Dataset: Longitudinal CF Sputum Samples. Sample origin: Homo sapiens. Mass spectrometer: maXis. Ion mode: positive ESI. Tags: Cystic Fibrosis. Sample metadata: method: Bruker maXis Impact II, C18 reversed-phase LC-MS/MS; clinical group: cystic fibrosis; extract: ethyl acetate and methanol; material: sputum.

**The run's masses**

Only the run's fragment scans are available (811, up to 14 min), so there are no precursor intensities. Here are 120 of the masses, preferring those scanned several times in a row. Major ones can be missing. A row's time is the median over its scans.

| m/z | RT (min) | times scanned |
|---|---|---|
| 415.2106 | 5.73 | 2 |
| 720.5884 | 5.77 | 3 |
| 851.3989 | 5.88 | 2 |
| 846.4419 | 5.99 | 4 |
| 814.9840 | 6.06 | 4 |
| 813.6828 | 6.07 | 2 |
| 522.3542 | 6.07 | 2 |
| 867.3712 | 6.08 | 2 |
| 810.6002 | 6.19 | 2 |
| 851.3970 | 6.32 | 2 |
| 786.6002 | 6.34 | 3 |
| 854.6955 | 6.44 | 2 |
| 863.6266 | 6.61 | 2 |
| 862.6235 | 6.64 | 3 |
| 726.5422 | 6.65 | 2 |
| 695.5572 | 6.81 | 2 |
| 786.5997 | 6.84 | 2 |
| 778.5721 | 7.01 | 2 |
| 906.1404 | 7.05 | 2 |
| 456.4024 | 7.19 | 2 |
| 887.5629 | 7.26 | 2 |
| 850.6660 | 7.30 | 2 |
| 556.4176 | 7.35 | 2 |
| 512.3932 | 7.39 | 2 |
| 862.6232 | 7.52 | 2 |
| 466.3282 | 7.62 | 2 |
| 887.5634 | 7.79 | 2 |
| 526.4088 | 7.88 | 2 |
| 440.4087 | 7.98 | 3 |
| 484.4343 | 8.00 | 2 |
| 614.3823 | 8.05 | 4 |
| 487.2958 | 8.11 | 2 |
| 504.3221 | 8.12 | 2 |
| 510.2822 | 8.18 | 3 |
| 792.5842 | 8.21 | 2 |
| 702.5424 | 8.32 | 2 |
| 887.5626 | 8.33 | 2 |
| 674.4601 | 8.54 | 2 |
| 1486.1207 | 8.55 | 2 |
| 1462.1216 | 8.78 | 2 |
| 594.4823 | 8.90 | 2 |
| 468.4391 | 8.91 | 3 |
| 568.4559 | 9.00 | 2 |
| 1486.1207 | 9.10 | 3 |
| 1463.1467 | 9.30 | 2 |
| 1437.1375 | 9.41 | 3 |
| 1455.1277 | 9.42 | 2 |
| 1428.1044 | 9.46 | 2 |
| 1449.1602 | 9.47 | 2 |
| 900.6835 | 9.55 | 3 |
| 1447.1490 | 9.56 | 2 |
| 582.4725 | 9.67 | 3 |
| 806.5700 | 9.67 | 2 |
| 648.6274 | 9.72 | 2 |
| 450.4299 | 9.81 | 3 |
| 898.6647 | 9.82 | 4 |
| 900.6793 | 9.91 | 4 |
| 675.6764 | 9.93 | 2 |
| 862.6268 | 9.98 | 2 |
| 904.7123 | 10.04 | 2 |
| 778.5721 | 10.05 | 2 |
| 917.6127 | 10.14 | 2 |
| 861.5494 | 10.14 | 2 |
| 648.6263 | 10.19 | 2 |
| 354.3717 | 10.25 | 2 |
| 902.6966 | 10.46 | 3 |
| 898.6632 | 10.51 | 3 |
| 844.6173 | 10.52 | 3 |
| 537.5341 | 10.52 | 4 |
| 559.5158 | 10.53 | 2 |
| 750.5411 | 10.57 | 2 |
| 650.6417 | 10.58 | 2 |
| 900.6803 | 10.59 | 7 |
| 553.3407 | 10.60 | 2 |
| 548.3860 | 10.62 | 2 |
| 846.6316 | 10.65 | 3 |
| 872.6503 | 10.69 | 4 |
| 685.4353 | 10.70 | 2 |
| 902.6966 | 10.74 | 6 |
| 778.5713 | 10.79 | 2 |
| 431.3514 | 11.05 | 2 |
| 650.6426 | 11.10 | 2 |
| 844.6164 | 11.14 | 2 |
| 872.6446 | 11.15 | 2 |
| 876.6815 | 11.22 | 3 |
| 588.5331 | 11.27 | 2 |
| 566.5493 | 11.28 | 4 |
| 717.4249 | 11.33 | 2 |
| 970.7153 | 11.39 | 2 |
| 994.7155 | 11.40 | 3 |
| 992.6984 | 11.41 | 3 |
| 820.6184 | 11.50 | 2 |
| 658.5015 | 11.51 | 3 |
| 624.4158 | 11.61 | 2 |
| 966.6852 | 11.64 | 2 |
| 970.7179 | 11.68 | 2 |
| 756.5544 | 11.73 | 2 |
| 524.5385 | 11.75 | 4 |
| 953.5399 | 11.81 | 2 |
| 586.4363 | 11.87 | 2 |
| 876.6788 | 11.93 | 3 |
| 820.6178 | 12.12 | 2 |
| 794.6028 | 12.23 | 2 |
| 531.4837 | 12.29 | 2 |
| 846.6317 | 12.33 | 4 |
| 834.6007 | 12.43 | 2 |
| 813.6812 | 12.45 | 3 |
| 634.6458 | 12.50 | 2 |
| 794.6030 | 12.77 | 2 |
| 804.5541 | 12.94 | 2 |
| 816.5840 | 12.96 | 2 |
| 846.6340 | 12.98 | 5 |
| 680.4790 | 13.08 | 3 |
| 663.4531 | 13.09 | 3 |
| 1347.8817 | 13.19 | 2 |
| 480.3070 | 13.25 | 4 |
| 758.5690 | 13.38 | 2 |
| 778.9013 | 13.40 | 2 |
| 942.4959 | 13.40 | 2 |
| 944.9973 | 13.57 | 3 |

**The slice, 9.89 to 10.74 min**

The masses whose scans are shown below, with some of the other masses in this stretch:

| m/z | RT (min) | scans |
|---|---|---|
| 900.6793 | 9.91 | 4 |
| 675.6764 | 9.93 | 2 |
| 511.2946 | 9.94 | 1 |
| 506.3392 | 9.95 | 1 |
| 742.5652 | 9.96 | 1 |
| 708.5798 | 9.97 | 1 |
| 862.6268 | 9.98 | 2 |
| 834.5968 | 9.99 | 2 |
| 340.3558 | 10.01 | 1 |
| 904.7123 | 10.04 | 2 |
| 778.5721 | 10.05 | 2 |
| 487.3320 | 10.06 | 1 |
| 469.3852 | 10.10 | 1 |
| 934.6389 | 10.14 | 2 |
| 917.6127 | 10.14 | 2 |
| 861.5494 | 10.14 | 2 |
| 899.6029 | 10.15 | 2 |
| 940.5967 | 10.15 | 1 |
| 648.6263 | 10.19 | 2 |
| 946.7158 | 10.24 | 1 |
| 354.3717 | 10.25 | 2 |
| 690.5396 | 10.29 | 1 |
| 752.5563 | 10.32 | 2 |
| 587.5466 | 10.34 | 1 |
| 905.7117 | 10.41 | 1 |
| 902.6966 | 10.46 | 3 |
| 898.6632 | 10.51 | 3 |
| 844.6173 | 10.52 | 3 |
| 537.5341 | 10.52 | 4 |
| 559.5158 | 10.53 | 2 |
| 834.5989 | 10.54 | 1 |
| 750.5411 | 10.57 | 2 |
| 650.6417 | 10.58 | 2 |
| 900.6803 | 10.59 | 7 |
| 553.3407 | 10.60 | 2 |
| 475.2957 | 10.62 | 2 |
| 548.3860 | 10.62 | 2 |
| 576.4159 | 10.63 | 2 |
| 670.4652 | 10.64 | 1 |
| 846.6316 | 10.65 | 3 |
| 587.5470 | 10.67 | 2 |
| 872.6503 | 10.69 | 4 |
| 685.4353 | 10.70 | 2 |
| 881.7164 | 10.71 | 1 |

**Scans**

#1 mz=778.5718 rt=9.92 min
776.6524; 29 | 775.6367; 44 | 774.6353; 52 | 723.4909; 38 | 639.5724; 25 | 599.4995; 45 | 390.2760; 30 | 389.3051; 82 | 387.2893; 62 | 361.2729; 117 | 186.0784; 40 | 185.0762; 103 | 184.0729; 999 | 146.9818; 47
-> Ion C45H81NO7P+, likely [M+H]+ of C45H80NO7P; structure open. Estimated probability 0.75.
Peak assignments:
  m/z 599.4995 C39H67O4+
  m/z 389.3051 C25H41O3+
  m/z 387.2893 C25H39O3+
  m/z 361.2729 C23H37O3+

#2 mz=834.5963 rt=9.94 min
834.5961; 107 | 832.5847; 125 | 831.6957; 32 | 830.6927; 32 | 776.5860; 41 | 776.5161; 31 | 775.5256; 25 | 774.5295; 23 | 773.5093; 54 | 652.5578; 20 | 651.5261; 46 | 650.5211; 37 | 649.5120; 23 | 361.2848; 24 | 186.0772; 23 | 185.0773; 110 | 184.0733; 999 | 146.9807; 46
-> Lipid PC 40:6 (C48H84NO8P, [M+H]+); chains and positions are not fixed. Estimated probability 0.92.
Peak assignments:
  m/z 834.5961 C48H85NO8P+ precursor
  m/z 776.5860 C46H83NO6P+

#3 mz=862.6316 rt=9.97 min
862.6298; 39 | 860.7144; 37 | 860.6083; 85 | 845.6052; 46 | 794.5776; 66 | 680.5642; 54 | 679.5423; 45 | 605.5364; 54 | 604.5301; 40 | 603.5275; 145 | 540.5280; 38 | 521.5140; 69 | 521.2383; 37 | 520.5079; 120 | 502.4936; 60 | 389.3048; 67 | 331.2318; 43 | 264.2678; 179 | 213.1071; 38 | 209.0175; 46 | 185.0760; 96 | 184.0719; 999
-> Ion C50H89NO8P+, likely [M+H]+ of C50H88NO8P; structure open. Estimated probability 0.72.
Peak assignments:
  m/z 862.6298 C50H89NO8P+ precursor
  m/z 845.6052 C50H86O8P+
  m/z 794.5776 C49H81NO5P+
  m/z 520.5079 C34H66NO2+
  m/z 502.4936 C34H64NO+
  m/z 389.3048 C25H41O3+
  m/z 264.2678 C18H34N+

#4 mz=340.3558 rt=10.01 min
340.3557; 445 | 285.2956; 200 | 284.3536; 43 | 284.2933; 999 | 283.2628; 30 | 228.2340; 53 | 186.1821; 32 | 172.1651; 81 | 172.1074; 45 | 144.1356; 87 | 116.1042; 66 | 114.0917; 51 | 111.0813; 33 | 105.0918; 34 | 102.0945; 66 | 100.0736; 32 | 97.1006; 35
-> Ion C22H46NO+, likely [M+H]+ of C22H45NO; structure open. This scan alone may not settle the call. Estimated probability 0.74.
Peak assignments:
  m/z 340.3557 C22H46NO+ precursor
  m/z 284.2933 C18H38NO+
  m/z 114.0917 C6H12NO+
Ranked candidates for C22H45NO [M+H]+:
  N-butyloctadecanamide, CCCCCCCCCCCCCCCCCC(=O)NCCCC: 0.31
  something else: 0.69

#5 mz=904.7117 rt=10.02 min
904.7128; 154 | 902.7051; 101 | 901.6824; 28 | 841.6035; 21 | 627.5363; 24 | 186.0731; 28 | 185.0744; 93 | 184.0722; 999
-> Ion C54H99NO7P+, likely [M+H]+ of C54H98NO7P; structure open. Estimated probability 0.91.

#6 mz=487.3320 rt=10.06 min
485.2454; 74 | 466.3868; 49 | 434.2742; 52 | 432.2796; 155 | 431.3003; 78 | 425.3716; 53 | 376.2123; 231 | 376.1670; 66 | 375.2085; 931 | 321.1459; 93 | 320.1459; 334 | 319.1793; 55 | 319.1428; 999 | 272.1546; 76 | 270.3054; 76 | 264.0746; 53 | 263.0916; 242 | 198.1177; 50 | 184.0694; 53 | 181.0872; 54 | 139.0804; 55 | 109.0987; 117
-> Ion C30H48O3P+, likely [M+H]+ of C30H47O3P; structure open. This scan alone may not settle the call. Estimated probability 0.76.
Peak assignments:
  m/z 375.2085 C22H32O3P+
  m/z 319.1428 C18H24O3P+
Ranked candidates for C30H47O3P [M+H]+:
  CCP(=O)(Oc1ccc(C(C)(C)C)cc1C(C)(C)C)Oc1ccc(C(C)(C)C)cc1C(C)(C)C (in silico): 0.10
  bis(2,4-ditert-butylphenyl) ethyl phosphite, CCOP(Oc1ccc(C(C)(C)C)cc1C(C)(C)C)Oc1ccc(C(C)(C)C)cc1C(C)(C)C: 0.04
  bis(2,4-ditert-butyl-6-methylphenyl) hydrogen phosphite, Cc1cc(C(C)(C)C)cc(C(C)(C)C)c1OP(O)Oc1c(C)cc(C(C)(C)C)cc1C(C)(C)C: 0.03
  something else: 0.83

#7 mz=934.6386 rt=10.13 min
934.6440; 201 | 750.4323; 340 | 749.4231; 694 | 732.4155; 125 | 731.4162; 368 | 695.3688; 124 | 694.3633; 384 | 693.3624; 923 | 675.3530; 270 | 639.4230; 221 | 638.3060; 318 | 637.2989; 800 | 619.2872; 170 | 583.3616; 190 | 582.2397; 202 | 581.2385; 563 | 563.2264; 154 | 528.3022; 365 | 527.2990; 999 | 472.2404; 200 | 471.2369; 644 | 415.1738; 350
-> Best ion formula, uncertain: C56H88NO10+. Another ion of the same compound would help confirm this. Estimated probability 0.57.
Peak assignments:
  m/z 934.6440 C56H88NO10+ precursor
  m/z 749.4231 C44H61O10+
  m/z 693.3624 C40H53O10+
  m/z 639.4230 C39H59O7+
  m/z 637.2989 C36H45O10+
  m/z 583.3616 C35H51O7+
  m/z 581.2385 C32H37O10+
  m/z 527.2990 C31H43O7+
  m/z 471.2369 C27H35O7+
  m/z 415.1738 C23H27O7+

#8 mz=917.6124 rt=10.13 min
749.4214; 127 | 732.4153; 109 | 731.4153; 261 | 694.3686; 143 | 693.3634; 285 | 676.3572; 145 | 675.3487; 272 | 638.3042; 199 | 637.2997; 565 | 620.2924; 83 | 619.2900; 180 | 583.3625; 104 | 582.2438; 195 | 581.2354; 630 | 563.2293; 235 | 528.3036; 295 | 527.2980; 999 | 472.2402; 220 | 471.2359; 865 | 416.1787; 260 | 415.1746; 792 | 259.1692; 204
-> Tentatively CC(C)(C)c1cc(CCC(=O)OCC(CO)(COC(=O)CCc2cc(C(C)(C)C)c(O)c(C(C)(C)C)c2)COC(=O)CCc2cc(C(C)(C)C)c(O)c(C(C)(C)C)c2)cc(C(C)(C)C)c1O (C56H84O10, [M+H]+). This scan alone may not settle the call. Estimated probability 0.68.
Peak assignments:
  m/z 749.4214 C44H61O10+
  m/z 731.4153 C44H59O9+
  m/z 693.3634 C40H53O10+
  m/z 675.3487 C40H51O9+
  m/z 637.2997 C36H45O10+
  m/z 619.2900 C36H43O9+
  m/z 583.3625 C35H51O7+
  m/z 581.2354 C32H37O10+
  m/z 563.2293 C32H35O9+
  m/z 527.2980 C31H43O7+
  m/z 471.2359 C27H35O7+
  m/z 415.1746 C23H27O7+
  m/z 259.1692 C17H23O2+
Ranked candidates for C56H84O10 [M+H]+:
  CC(C)(C)c1cc(CCC(=O)OCC(CO)(COC(=O)CCc2cc(C(C)(C)C)c(O)c(C(C)(C)C)c2)COC(=O)CCc2cc(C(C)(C)C)c(O)c(C(C)(C)C)c2)cc(C(C)(C)C)c1O: 0.68
  something else: 0.32

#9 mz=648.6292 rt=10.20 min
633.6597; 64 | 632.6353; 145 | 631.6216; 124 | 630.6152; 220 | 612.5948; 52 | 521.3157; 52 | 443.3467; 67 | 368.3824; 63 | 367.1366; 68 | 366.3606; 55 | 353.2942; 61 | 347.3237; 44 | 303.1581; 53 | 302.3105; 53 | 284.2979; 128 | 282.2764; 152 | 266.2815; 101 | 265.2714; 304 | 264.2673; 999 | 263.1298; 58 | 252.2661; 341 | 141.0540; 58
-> Level 3: Cer 18:1;O2/24:1 | C42H81NO3 | [M+H]+. Double-bond positions are not determined.
Peak assignments:
  m/z 630.6152 C42H80NO2+
  m/z 282.2764 C18H36NO+
  m/z 266.2815 C18H36N+
  m/z 264.2673 C18H34N+
  m/z 252.2661 C17H34N+
  m/z 141.0540 C7H9O3+

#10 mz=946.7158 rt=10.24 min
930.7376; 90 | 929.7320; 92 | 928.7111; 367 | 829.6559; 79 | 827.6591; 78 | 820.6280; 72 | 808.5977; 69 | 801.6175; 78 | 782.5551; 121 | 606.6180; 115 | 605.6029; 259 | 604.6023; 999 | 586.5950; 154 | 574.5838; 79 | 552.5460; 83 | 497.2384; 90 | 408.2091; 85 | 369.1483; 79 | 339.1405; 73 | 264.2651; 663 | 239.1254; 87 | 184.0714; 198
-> Ion C52H100NO13+, likely [M+H]+ of C52H99NO13; structure open. Estimated probability 0.99.
Peak assignments:
  m/z 928.7111 C52H98NO12+
  m/z 829.6559 C51H89O8+
  m/z 827.6591 C48H91O10+
  m/z 801.6175 C49H85O8+
  m/z 782.5551 C40H80NO13+
  m/z 606.6180 C40H80NO2+
  m/z 604.6023 C40H78NO2+
  m/z 586.5950 C40H76NO+
  m/z 497.2384 C25H37O10+
  m/z 369.1483 C25H21O3+
  m/z 339.1405 C17H23O7+
  m/z 239.1254 C13H19O4+

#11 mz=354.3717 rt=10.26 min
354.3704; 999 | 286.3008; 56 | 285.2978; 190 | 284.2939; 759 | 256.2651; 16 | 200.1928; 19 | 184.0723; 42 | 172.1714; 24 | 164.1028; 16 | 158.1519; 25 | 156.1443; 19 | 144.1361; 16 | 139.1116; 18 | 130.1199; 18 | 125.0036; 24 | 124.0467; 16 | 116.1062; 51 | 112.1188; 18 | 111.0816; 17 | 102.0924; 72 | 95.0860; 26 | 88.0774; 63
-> Ion C23H48NO+, likely [M+H]+ of C23H47NO; structure open. This scan alone may not settle the call. Estimated probability 0.91.
Peak assignments:
  m/z 354.3704 C23H48NO+ precursor
  m/z 284.2939 C18H38NO+
  m/z 116.1062 C6H14NO+
  m/z 102.0924 C5H12NO+
Ranked candidates for C23H47NO [M+H]+:
  N-(3-methylbutyl)octadecanamide, CCCCCCCCCCCCCCCCCC(=O)NCCC(C)C: 0.06
  amylamine-C18:0, CCCCCCCCCCCCCCCCCC(=O)NCCCCC: 0.04
  something else: 0.90

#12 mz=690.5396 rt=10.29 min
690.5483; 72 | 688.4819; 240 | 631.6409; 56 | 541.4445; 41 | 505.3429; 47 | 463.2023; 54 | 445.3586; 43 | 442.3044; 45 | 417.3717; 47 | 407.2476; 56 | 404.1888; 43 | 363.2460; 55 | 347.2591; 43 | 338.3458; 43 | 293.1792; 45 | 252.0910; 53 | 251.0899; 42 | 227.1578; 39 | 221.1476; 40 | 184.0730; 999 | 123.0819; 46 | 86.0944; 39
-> Lipid: PC O-30:1 (C38H76NO7P, [M+H]+).
Peak assignments:
  m/z 690.5483 C38H77NO7P+ precursor
  m/z 347.2591 C22H35O3+

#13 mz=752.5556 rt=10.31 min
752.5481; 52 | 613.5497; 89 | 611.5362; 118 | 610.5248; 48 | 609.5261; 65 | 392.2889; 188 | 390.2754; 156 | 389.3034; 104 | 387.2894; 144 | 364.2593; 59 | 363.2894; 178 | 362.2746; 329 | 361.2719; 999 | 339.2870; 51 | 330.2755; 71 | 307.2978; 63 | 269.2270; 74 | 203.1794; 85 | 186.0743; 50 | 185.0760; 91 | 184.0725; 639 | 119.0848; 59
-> The ion is C41H80NNaO7P+. Another ion of the same compound would help confirm this. Estimated probability 0.96.
Peak assignments:
  m/z 752.5481 C41H80NNaO7P+ precursor
  m/z 613.5497 C39H74NaO3+
  m/z 611.5362 C39H72NaO3+
  m/z 610.5248 C35H74NNaO3P+
  m/z 269.2270 C20H29+
  m/z 203.1794 C15H23+
  m/z 119.0848 C9H11+

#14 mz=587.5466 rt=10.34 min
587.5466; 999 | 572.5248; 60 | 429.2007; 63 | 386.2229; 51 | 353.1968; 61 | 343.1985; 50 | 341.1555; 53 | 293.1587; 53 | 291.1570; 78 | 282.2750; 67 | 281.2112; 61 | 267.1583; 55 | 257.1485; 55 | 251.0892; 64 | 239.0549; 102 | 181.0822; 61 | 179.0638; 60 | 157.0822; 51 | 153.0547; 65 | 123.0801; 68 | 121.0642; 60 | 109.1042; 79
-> Best ion formula, uncertain: C36H72N2NaO2+. Another ion of the same compound would help confirm this.

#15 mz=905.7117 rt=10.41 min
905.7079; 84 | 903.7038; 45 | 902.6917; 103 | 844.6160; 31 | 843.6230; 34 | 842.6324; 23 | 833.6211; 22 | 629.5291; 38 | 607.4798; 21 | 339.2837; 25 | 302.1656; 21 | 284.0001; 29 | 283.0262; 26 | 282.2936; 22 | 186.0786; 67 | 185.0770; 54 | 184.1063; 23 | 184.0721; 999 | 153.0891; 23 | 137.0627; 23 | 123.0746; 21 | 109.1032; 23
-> Tentatively the lipid SM 48:6;O3 (C53H97N2O7P, [M+H]+). Estimated probability 0.58.

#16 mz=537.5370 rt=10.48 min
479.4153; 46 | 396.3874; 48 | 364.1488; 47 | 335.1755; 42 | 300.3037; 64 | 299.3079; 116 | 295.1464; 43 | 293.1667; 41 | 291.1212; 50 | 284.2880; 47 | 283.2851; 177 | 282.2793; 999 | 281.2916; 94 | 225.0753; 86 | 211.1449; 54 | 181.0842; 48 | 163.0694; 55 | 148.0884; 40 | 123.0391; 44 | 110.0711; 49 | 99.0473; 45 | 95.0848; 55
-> Ion C34H69N2O2+, likely [M+H]+ of C34H68N2O2; structure open. This scan alone may not settle the call. Estimated probability 0.76.
Peak assignments:
  m/z 282.2793 C18H36NO+
  m/z 95.0848 C7H11+
Ranked candidates for C34H68N2O2 [M+H]+:
  N-[2-(hexadecanoylamino)ethyl]hexadecanamide, CCCCCCCCCCCCCCCC(=O)NCCNC(=O)CCCCCCCCCCCCCCC: 0.15
  2-hexyl-N-[2-(2-hexyldecanoylamino)ethyl]decanamide, CCCCCCCCC(CCCCCC)C(=O)NCCNC(=O)C(CCCCCC)CCCCCCCC: 0.03
  something else: 0.82

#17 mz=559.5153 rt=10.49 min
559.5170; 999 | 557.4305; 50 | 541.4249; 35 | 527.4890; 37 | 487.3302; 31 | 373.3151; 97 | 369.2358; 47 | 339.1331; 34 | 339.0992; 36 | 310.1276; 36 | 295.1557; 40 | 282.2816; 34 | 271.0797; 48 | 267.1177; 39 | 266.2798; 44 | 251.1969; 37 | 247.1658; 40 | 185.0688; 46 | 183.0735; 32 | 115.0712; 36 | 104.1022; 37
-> Appears at about the same time as scan 16, and the two masses fit one molecule, C34H68N2O2, as [M+H]+ there and [M+Na]+ here. That would make the ion C34H68N2NaO2+.

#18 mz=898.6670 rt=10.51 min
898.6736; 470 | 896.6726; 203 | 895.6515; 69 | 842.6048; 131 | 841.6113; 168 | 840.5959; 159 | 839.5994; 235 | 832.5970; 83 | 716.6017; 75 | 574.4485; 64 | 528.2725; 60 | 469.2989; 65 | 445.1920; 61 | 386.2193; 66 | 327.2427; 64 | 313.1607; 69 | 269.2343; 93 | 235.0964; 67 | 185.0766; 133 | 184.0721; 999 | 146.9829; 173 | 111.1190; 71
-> Best ion formula, uncertain: C54H93NO7P+. This scan alone may not settle the call. Estimated probability 0.72.
Peak assignments:
  m/z 898.6736 C54H93NO7P+ precursor
  m/z 842.6048 C50H85NO7P+
  m/z 841.6113 C51H86O7P+
  m/z 839.5994 C51H84O7P+
  m/z 832.5970 C52H83NO5P+
  m/z 313.1607 C23H21O+
  m/z 235.0964 C13H15O4+
  m/z 146.9829 C4H4O4P+

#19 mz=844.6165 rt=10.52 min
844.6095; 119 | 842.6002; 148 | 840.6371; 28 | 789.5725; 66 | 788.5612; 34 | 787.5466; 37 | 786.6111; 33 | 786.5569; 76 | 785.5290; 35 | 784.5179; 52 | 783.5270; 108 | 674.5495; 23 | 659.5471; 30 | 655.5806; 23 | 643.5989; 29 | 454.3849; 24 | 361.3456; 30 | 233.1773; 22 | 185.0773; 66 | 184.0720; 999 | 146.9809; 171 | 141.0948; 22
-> Best ion formula, uncertain: C48H88NNaO7P+. Estimated probability 0.52.
Peak assignments:
  m/z 844.6095 C48H88NNaO7P+ precursor
  m/z 146.9809 C2H5NaO4P+

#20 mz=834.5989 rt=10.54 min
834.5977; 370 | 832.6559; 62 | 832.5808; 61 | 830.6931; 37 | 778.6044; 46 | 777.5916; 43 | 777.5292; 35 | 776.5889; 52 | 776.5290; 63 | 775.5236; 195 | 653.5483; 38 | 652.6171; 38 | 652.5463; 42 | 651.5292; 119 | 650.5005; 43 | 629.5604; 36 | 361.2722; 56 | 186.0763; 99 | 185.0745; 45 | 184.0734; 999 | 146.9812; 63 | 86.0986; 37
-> Ion C48H85NO8P+, likely [M+H]+ of C48H84NO8P; structure open. Estimated probability 0.82.
Peak assignments:
  m/z 834.5977 C48H85NO8P+ precursor
  m/z 778.6044 C46H85NO6P+
  m/z 776.5889 C46H83NO6P+
  m/z 775.5236 C45H76O8P+
  m/z 361.2722 C23H37O3+

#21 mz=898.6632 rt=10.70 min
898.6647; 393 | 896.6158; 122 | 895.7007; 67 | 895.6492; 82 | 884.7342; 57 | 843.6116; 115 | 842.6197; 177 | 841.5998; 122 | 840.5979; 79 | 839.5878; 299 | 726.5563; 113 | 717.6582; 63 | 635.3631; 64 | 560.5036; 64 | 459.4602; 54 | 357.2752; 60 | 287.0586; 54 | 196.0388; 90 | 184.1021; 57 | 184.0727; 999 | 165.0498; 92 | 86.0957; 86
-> Best ion formula, uncertain: C52H94NNaO7P+. Another ion of the same compound would help confirm this. Estimated probability 0.71.
Peak assignments:
  m/z 898.6647 C52H94NNaO7P+ precursor
  m/z 841.5998 C49H87NaO7P+
  m/z 839.5878 C49H85NaO7P+
  m/z 86.0957 C5H12N+

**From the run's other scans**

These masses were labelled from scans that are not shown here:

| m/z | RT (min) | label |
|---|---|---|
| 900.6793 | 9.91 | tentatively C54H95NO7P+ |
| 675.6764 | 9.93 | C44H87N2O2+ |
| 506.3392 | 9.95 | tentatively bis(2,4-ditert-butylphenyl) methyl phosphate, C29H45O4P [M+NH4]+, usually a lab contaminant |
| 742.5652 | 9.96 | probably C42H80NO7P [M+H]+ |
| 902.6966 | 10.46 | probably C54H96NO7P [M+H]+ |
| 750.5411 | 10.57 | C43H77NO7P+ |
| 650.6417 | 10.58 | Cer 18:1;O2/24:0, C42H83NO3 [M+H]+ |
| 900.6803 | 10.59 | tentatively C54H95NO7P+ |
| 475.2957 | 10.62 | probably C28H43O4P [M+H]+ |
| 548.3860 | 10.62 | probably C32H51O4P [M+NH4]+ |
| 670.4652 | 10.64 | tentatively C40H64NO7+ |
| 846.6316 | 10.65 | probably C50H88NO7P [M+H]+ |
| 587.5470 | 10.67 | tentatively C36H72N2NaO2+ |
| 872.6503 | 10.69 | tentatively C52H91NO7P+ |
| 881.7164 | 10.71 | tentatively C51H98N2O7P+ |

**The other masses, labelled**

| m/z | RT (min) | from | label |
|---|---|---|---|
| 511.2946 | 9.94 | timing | probably [M+Na]+ of the molecule that gives 506.3392 (tentatively bis(2,4-ditert-butylphenyl) methyl phosphate), usually a lab contaminant |
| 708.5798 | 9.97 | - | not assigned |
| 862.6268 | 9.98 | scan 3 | probably C50H88NO8P [M+H]+ |
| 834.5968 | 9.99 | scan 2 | PC 40:6, C48H84NO8P [M+H]+ |
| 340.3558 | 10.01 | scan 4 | probably C22H45NO [M+H]+ |
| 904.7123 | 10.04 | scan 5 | probably C54H98NO7P [M+H]+ |
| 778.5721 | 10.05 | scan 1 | probably C45H80NO7P [M+H]+ |
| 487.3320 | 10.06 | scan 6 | probably C30H47O3P [M+H]+ |
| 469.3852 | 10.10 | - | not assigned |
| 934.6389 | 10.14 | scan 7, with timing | probably [M+NH4]+ of the molecule that gives 917.6127 (C56H84O10), usually a lab contaminant |
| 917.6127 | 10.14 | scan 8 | tentatively CC(C)(C)c1cc(CCC(=O)OCC(CO)(COC(=O)CCc2cc(C(C)(C)C)c(O)c(C(C)(C)C)c2)COC(=O)CCc2cc(C(C)(C)C)c(O)c(C(C)(C)C)c2)cc(C(C)(C)C)c1O, C56H84O10 [M+H]+, usually a lab contaminant |
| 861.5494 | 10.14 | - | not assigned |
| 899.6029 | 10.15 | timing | probably [M+H-H2O]+ of the molecule that gives 917.6127 (C56H84O10), usually a lab contaminant |
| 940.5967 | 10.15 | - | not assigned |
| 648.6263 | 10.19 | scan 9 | Cer 18:1;O2/24:1, C42H81NO3 [M+H]+ |
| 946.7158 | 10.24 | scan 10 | probably C52H99NO13 [M+H]+ |
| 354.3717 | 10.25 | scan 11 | probably C23H47NO [M+H]+ |
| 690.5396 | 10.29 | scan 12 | PC O-30:1, C38H76NO7P [M+H]+ |
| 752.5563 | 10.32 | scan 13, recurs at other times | probably C41H80NNaO7P+ (perhaps background, or a peak's tail) |
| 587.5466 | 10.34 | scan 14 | tentatively C36H72N2NaO2+ |
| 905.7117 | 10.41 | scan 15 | tentatively SM 48:6;O3, C53H97N2O7P [M+H]+ |
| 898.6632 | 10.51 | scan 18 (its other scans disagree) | tentatively C54H93NO7P+ |
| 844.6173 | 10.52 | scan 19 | tentatively C48H88NNaO7P+ |
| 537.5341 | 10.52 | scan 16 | probably C34H68N2O2 [M+H]+ |
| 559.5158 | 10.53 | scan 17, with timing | probably [M+Na]+ of the molecule that gives 537.5341 (C34H68N2O2) |
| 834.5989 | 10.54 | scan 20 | probably C48H84NO8P [M+H]+ |
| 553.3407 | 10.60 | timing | probably [M+Na]+ of the molecule that gives 548.3860 (C32H51O4P) |
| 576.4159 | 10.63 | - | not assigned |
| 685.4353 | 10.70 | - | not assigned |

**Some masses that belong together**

- At 9.95 min, 2 masses probably come from one molecule, tentatively bis(2,4-ditert-butylphenyl) methyl phosphate (C29H45O4P), usually a lab contaminant: 506.3392 [M+NH4]+ and 511.2946 [M+Na]+.
- At 10.14 min, 3 masses probably come from one molecule, tentatively CC(C)(C)c1cc(CCC(=O)OCC(CO)(COC(=O)CCc2cc(C(C)(C)C)c(O)c(C(C)(C)C)c2)COC(=O)CCc2cc(C(C)(C)C)c(O)c(C(C)(C)C)c2)cc(C(C)(C)C)c1O (C56H84O10), usually a lab contaminant: 917.6127 [M+H]+, 934.6389 [M+NH4]+ and 899.6029 [M+H-H2O]+.
- At 10.52 min, 2 masses probably come from one molecule, C34H68N2O2: 537.5341 [M+H]+ and 559.5158 [M+Na]+.
- At 10.62 min, 2 masses probably come from one molecule, C32H51O4P: 548.3860 [M+NH4]+ and 553.3407 [M+Na]+.